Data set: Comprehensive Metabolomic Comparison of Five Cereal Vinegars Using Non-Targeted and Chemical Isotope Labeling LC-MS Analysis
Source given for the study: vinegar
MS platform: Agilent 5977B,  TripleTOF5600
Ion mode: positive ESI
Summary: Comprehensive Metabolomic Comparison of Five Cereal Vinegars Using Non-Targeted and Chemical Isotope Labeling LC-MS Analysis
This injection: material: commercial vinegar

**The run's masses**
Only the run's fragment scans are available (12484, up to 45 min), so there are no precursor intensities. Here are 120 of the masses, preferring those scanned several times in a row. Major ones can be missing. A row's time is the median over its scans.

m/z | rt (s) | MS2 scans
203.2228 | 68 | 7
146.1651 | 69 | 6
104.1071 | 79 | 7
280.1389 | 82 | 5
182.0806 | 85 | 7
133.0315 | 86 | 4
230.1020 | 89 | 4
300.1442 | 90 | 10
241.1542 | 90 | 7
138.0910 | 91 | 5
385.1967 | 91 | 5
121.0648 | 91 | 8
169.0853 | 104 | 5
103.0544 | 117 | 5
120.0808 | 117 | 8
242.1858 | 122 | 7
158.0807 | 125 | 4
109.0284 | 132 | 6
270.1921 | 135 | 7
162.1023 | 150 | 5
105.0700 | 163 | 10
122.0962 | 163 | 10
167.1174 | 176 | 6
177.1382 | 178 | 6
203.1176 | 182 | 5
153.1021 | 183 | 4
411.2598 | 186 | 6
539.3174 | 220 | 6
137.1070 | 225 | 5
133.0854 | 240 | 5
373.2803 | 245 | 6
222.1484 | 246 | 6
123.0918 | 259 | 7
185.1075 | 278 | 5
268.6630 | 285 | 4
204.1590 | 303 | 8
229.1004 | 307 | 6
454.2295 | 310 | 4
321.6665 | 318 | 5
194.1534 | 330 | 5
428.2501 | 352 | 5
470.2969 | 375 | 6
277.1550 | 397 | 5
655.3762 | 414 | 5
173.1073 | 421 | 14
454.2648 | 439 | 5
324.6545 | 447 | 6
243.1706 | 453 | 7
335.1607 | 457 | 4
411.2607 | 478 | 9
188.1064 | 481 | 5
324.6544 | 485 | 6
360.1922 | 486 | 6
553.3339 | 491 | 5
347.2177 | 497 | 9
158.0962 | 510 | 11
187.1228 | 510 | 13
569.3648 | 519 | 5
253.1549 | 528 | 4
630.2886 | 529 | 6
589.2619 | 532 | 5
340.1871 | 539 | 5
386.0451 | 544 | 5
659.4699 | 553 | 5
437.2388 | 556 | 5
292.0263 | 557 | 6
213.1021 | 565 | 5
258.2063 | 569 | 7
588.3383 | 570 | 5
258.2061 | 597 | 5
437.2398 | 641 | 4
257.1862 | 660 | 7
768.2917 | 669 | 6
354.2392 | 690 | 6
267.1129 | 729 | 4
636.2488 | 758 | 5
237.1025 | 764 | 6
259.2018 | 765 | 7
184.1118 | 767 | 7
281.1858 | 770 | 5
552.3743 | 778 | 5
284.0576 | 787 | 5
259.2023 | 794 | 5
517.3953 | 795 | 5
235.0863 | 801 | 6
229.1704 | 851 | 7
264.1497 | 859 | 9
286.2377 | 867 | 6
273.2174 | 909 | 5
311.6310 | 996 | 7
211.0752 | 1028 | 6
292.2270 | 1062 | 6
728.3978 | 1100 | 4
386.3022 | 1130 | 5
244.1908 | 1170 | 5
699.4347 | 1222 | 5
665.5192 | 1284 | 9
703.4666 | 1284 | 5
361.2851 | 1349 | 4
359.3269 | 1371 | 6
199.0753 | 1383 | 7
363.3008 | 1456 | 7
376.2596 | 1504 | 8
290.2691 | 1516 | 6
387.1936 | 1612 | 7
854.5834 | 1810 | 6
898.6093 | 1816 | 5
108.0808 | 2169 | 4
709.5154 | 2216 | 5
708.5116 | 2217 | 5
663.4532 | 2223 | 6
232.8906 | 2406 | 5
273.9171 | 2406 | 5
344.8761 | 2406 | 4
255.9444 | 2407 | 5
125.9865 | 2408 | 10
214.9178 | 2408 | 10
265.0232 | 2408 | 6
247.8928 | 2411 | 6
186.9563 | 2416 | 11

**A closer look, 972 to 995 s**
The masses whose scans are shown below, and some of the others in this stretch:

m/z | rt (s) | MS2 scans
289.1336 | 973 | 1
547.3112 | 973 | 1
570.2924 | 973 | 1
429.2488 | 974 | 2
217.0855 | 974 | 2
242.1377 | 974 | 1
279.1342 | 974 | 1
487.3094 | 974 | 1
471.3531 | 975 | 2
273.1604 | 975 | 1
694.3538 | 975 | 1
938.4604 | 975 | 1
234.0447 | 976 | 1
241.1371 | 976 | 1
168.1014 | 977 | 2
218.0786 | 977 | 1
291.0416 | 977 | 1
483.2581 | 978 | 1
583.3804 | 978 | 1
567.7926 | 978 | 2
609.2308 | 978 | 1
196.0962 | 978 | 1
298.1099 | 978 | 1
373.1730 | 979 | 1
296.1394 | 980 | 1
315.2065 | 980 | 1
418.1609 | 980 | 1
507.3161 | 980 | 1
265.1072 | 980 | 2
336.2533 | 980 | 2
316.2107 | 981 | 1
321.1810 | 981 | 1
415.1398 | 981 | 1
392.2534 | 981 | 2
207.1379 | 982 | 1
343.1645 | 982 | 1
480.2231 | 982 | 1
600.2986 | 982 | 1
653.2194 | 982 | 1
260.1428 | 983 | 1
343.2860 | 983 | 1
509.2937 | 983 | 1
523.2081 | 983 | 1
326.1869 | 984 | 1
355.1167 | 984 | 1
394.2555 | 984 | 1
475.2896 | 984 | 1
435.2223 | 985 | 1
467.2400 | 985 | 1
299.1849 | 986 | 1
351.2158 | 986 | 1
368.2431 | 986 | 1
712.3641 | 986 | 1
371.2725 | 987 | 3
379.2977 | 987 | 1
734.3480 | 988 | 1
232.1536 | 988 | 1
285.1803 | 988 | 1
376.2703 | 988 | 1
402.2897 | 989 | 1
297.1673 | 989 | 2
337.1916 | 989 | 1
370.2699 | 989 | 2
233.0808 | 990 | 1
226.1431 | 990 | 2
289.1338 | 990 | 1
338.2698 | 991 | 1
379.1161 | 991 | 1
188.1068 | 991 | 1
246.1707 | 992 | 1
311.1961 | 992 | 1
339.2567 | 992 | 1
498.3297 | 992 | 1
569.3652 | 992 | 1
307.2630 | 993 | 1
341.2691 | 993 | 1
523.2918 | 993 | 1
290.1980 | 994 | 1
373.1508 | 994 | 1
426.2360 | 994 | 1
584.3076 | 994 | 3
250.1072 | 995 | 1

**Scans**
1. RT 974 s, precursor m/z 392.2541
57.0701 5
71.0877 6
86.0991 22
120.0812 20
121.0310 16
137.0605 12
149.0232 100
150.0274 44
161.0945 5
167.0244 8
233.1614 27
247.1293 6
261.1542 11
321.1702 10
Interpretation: Fragments with one fitting formula: 120.0812 C8H10N+, 57.0701 C4H9+. Commonly read as 120.0812 (phenylalanine immonium), though other structures fit. No formula scored well. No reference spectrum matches.

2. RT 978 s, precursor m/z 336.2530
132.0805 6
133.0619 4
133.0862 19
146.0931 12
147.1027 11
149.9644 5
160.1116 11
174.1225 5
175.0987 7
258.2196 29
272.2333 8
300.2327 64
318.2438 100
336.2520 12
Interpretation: Likely formula C20H33NO3 ([M+H]+, ion C20H34NO3+). Estimated probability 0.97.
Peak formulas, by exact mass: m/z 336.2520 precursor; m/z 318.2438 C20H32NO2+; m/z 300.2327 C20H30NO+; m/z 160.1116 C11H14N+; m/z 147.1027 C7H15O3+; m/z 132.0805 C9H10N+

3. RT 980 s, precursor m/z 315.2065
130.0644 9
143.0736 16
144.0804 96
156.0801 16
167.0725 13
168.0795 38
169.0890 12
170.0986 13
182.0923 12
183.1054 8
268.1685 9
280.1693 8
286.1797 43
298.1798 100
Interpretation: Likely formula C19H26N2O2 ([M+H]+, ion C19H27N2O2+). Estimated probability 0.79.
Peak formulas, by exact mass: m/z 298.1798 C19H24NO2+; m/z 286.1797 C18H24NO2+; m/z 280.1693 C19H22NO+; m/z 268.1685 C18H22NO+; m/z 169.0890 C12H11N+•; m/z 167.0725 C12H9N+•; m/z 156.0801 C11H10N+; m/z 144.0804 C10H10N+; m/z 143.0736 C10H9N+•; m/z 130.0644 C9H8N+
Chance of each structure for C19H26N2O2 [M+H]+: O=C(O)CCCCCCCC1NCCc2c1[nH]c1ccccc21 (in silico) 17%; not listed 83%

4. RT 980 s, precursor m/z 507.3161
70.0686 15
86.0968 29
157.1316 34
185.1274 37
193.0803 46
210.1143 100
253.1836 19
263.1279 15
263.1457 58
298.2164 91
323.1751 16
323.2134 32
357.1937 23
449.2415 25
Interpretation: Fragments with one fitting formula: 86.0968 C5H12N+. Commonly read as 86.0968 (leucine or isoleucine immonium), though other structures fit. No formula scored well. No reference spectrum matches.

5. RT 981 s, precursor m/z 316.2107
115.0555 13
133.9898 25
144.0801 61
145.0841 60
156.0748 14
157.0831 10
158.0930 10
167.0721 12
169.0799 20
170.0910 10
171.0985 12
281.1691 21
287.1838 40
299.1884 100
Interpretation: Tentative composition C19H27N2O2+. The selected precursor is its M+1 isotope peak.

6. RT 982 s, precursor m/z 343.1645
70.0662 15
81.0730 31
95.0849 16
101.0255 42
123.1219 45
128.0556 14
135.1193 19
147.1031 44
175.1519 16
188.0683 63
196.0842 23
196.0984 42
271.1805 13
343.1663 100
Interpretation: Fragments with one fitting formula: 70.0662 C4H8N+. Commonly read as 70.0662 (proline immonium), though other structures fit. No formula scored well. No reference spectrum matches.

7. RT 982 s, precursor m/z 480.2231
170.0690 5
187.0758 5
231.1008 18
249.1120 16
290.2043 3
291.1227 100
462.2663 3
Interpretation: Likely formula C24H30O9 ([M+NH4]+, ion C24H34NO9+). Estimated probability 0.78.
Peak formulas, by exact mass: m/z 291.1227 C16H19O5+; m/z 249.1120 C14H17O4+; m/z 231.1008 C14H15O3+; m/z 187.0758 C12H11O2+
Chance of each structure for C24H30O9 [M+NH4]+: COc1cc(C2c3c(cc(OC)c(O)c3OC)CC(COC(C)=O)C2CO)cc(OC)c1O (in silico) 12%; COc1cc(C2c3c(cc(OC)c(O)c3OC)CC(CO)C2COC(C)=O)cc(OC)c1O (in silico) 4%; not listed 84%

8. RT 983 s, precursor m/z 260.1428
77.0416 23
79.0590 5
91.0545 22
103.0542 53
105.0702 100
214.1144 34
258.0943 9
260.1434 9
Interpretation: Likely formula C19H18N ([M]+, ion C19H18N+). Estimated probability 0.90.
Peak formulas, by exact mass: m/z 260.1434 precursor; m/z 105.0702 C8H9+; m/z 103.0542 C8H7+; m/z 91.0545 C7H7+

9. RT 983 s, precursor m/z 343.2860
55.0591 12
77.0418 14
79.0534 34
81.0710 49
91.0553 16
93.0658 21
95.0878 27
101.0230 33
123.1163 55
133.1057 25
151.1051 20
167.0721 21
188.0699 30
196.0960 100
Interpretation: Fragments with one fitting formula: 101.0230 C4H5O3+, 91.0553 C7H7+, 81.0710 C6H9+. Commonly read as 91.0553 (benzyl or tropylium), though other structures fit. No formula scored well. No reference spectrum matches.

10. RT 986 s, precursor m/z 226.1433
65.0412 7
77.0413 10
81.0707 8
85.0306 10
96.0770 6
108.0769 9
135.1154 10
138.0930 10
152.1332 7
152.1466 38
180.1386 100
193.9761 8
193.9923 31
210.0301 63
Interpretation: Likely formula C12H19NO3 ([M+H]+, ion C12H20NO3+). Much of the strong signal is not assigned to this ion.

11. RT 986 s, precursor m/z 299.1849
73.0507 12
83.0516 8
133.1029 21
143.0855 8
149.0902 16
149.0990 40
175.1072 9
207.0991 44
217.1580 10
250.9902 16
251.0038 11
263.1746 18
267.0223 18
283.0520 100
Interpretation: Fragments with one fitting formula: 143.0855 C11H11+. No formula scored well. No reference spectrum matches.

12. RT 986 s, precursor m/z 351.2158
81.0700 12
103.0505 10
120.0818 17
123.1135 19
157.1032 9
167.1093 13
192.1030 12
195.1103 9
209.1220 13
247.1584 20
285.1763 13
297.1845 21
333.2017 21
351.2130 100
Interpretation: Neutral losses: 3 H2O to 297.1845. Fragments with one fitting formula: 120.0818 C8H10N+, 81.0700 C6H9+. Commonly read as 120.0818 (phenylalanine immonium), though other structures fit. No formula scored well. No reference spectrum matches.

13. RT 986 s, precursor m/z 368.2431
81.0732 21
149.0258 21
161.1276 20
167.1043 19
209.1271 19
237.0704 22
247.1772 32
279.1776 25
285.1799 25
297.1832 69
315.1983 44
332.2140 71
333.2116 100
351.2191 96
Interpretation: Ion formula C20H34NO5+; adduct and structure open.

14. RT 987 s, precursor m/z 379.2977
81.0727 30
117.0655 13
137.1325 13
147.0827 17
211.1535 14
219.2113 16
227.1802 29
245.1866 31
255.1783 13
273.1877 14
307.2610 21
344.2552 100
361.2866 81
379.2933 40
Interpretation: Neutral losses: H2O to 361.2866. Fragments with one fitting formula: 137.1325 C10H17+, 117.0655 C4H9N2O2+. No formula scored well. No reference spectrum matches.

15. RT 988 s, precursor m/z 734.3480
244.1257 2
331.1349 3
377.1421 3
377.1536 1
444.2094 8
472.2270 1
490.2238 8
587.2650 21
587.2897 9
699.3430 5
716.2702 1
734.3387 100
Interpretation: Ranked ion formulas (unconfirmed): C39H53NNaO11+, score 0.09. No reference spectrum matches.

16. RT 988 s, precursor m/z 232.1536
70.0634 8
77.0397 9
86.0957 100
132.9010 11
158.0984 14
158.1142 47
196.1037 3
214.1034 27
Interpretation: Tentative composition C11H22NO4+. Estimated probability 0.67.
Peak formulas, by exact mass: m/z 86.0957 C5H12N+; m/z 77.0397 C6H5+

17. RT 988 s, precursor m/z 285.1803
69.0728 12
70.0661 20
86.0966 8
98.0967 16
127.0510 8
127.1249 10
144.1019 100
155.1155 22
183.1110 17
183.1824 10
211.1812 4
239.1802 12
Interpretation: Ranked ion formulas (unconfirmed): C14H25N2O4+, score 0.75. If right, neutral C14H24N2O4, [M+H]+. Under C14H25N2O4+: assigned product ions: 211.1812 C12H23N2O+, 144.1019 C7H14NO2+, 127.0510 C5H7N2O2+, 98.0967 C6H12N+, 86.0966 C5H12N+, 70.0661 C4H8N+. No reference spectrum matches.

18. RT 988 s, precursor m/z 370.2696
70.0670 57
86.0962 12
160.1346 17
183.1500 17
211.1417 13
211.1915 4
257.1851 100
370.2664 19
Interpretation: Likely formula C19H35N3O4 ([M+H]+, ion C19H36N3O4+). Estimated probability 0.99.
Peak formulas, by exact mass: m/z 370.2664 precursor; m/z 257.1851 C13H25N2O3+; m/z 183.1500 C10H19N2O+; m/z 86.0962 C5H12N+

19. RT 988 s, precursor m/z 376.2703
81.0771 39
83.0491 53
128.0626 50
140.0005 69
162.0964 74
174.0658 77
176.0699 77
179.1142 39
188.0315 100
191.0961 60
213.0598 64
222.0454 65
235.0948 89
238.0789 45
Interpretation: No formula scored well. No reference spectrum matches.

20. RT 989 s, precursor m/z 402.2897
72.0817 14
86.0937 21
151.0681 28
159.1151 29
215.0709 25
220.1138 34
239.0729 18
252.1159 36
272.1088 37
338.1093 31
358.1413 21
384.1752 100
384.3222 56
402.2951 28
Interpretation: Fragments with one fitting formula: 72.0817 C4H10N+. No formula scored well. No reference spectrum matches.

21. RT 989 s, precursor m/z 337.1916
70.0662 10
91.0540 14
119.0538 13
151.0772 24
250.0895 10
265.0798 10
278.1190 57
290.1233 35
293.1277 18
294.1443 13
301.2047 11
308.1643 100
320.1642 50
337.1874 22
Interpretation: Ion formula C21H25N2O2+; adduct and structure open. Estimated probability 0.96.
Peak formulas, by exact mass: m/z 337.1874 precursor; m/z 320.1642 C21H22NO2+; m/z 308.1643 C20H22NO2+; m/z 293.1277 C18H17N2O2+; m/z 278.1190 C18H16NO2+; m/z 91.0540 C7H7+; m/z 70.0662 C4H8N+

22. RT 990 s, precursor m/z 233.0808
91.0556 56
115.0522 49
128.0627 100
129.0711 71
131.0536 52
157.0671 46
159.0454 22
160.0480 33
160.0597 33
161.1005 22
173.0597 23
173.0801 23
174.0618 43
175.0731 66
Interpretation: Likely formula C13H12O4 ([M+H]+, ion C13H13O4+). Much of the strong signal is not assigned to this ion.

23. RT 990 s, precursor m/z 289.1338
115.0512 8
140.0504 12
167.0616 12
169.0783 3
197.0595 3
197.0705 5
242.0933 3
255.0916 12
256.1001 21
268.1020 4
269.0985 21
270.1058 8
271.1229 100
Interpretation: Neutral losses: H2O to 271.1229. Ranked ion formulas (unconfirmed): C16H18FN2O2+, score 0.66. If right, neutral C16H17FN2O2, [M+H]+. Under C16H18FN2O2+: fragment formulas: 271.1229 C16H16FN2O+, 255.0916 C15H12FN2O+, 197.0705 C12H9N2O+, 115.0512 C4H7N2O2+. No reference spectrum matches.

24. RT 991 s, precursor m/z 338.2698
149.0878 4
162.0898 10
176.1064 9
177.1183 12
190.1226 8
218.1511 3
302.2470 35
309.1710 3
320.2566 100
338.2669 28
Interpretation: Ranked ion formulas (unconfirmed): C20H36NO3+, score 0.96. If right, neutral C20H35NO3, [M+H]+. Under C20H36NO3+: peaks explained: 320.2566 C20H34NO2+, 302.2470 C20H32NO+, 176.1064 C11H14NO+. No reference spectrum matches.

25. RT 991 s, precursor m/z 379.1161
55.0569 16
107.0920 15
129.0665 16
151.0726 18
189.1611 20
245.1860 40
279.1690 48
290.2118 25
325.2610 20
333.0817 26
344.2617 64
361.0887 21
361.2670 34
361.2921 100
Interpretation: No formula scored well. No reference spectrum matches.

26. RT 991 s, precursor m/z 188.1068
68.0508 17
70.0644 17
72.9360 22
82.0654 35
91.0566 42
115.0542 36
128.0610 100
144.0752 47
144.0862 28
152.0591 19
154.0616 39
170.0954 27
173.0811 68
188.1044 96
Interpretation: Neutral losses: H2O to 170.0954. Fragments with one fitting formula: 115.0542 C9H7+, 82.0654 C5H8N+, 70.0644 C4H8N+. Commonly read as 70.0644 (proline immonium), though other structures fit. No formula scored well. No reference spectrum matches.

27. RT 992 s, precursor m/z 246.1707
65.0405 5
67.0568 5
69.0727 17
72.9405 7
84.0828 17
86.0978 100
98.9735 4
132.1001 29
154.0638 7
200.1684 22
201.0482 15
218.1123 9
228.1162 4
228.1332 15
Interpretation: Ion formula C12H24NO4+; adduct and structure open. This scan alone may not settle the call.

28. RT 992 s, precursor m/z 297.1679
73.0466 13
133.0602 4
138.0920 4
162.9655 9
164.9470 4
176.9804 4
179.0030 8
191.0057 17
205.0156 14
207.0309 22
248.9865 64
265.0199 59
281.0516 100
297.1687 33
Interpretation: Likely siloxane background ion. Estimated probability 0.95.

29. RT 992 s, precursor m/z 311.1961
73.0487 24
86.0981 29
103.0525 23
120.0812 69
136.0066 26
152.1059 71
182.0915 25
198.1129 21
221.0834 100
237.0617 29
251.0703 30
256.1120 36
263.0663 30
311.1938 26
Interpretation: Tentative composition C16H27N2O4+. This scan alone may not settle the call. Much of the strong signal is not assigned to this ion.

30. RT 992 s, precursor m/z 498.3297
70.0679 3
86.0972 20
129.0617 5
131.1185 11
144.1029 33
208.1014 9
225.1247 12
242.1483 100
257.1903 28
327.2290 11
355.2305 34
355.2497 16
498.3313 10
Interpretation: Likely formula C24H43N5O6 ([M+H]+, ion C24H44N5O6+). Estimated probability 0.74.
Peak formulas, by exact mass: m/z 498.3313 precursor; m/z 327.2290 C17H31N2O4+; m/z 257.1903 C18H25O+; m/z 242.1483 C11H20N3O3+; m/z 225.1247 C11H17N2O3+; m/z 144.1029 C7H14NO2+; m/z 131.1185 C6H15N2O+; m/z 86.0972 C5H12N+
Chance of each structure for C24H43N5O6 [M+H]+: CCOC(=O)C1CCCN1C(=O)C(CC(C)C)NC(=O)C(CC(C)C)NC(=O)C(N)CCC(N)=O (in silico) 14%; not listed 86%

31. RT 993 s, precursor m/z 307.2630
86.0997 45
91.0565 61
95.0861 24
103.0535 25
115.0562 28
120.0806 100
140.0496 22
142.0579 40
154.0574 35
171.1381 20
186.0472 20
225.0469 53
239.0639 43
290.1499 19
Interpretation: Fragments with one fitting formula: 95.0861 C7H11+. No formula scored well. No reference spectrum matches.

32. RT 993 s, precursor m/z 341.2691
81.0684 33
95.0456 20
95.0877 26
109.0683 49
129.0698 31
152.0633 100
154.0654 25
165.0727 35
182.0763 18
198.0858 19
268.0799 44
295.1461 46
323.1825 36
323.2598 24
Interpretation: Neutral losses: H2O to 323.2598. Fragments with one fitting formula: 129.0698 C10H9+. No formula scored well. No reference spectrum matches.

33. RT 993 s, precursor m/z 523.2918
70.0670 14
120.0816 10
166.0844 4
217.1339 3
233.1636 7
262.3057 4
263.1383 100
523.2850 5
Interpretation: Ion formula C29H39N4O5+; adduct and structure open. Estimated probability 0.99.
Peak formulas, by exact mass: m/z 263.1383 C14H19N2O3+; m/z 233.1636 C14H21N2O+; m/z 120.0816 C8H10N+

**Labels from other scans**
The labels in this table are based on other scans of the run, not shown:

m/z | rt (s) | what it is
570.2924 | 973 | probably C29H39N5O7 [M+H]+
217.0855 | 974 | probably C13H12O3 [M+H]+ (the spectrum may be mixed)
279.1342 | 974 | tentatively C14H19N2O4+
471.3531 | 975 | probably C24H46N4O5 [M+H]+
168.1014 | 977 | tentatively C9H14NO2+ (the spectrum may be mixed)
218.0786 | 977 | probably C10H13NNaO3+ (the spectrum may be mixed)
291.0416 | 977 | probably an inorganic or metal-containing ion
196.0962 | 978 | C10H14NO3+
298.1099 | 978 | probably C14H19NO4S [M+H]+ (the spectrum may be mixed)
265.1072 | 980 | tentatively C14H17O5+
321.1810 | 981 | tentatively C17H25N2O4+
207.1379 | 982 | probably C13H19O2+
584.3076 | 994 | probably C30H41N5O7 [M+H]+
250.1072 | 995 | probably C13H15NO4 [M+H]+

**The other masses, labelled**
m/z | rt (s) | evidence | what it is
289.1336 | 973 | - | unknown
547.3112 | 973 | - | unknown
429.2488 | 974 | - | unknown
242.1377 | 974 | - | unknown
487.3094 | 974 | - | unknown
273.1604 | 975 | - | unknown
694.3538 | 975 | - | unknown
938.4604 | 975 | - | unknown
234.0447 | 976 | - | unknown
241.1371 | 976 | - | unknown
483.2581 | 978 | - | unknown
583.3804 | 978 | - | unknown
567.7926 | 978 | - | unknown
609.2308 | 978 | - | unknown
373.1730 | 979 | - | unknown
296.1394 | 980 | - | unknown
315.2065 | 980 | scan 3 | probably C19H26N2O2 [M+H]+
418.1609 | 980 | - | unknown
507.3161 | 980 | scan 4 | unknown
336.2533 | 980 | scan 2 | probably C20H33NO3 [M+H]+
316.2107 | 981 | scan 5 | perhaps an isotope peak of C19H27N2O2+
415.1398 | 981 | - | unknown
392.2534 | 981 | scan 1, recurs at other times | unknown (perhaps background, or a peak's tail)
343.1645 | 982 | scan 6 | unknown
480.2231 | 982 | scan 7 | probably C24H30O9 [M+NH4]+
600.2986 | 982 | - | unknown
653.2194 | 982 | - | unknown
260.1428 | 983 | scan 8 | probably C19H18N [M]+
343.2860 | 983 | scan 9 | unknown
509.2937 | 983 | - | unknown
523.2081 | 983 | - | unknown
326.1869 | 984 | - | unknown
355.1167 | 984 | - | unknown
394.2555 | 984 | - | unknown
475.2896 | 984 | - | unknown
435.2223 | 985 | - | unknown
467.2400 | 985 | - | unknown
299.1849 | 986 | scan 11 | unknown
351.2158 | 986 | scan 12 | unknown
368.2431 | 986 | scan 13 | probably C20H34NO5+
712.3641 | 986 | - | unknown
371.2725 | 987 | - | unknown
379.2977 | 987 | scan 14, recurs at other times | unknown (perhaps background, or a peak's tail)
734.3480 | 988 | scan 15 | unknown
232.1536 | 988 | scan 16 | tentatively C11H22NO4+
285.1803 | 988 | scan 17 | unknown
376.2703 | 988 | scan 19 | unknown
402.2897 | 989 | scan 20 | unknown
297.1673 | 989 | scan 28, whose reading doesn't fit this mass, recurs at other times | unknown (perhaps background, or a peak's tail)
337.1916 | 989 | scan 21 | C21H25N2O2+
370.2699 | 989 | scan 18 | probably C19H35N3O4 [M+H]+
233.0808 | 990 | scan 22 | probably C13H12O4 [M+H]+ (the spectrum may be mixed)
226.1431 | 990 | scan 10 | probably C12H19NO3 [M+H]+ (the spectrum may be mixed)
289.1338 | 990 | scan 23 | unknown
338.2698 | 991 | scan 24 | unknown
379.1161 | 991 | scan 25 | unknown
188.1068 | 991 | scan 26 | unknown
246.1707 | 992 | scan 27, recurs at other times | probably C12H24NO4+ (perhaps background, or a peak's tail)
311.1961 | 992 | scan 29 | tentatively C16H27N2O4+ (the spectrum may be mixed)
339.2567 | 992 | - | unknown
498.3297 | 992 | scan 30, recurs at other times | probably C24H43N5O6 [M+H]+ (perhaps background, or a peak's tail)
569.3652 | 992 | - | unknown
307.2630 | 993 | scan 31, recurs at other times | unknown (perhaps background, or a peak's tail)
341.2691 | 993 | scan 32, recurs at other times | unknown (perhaps background, or a peak's tail)
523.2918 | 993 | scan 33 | C29H39N4O5+
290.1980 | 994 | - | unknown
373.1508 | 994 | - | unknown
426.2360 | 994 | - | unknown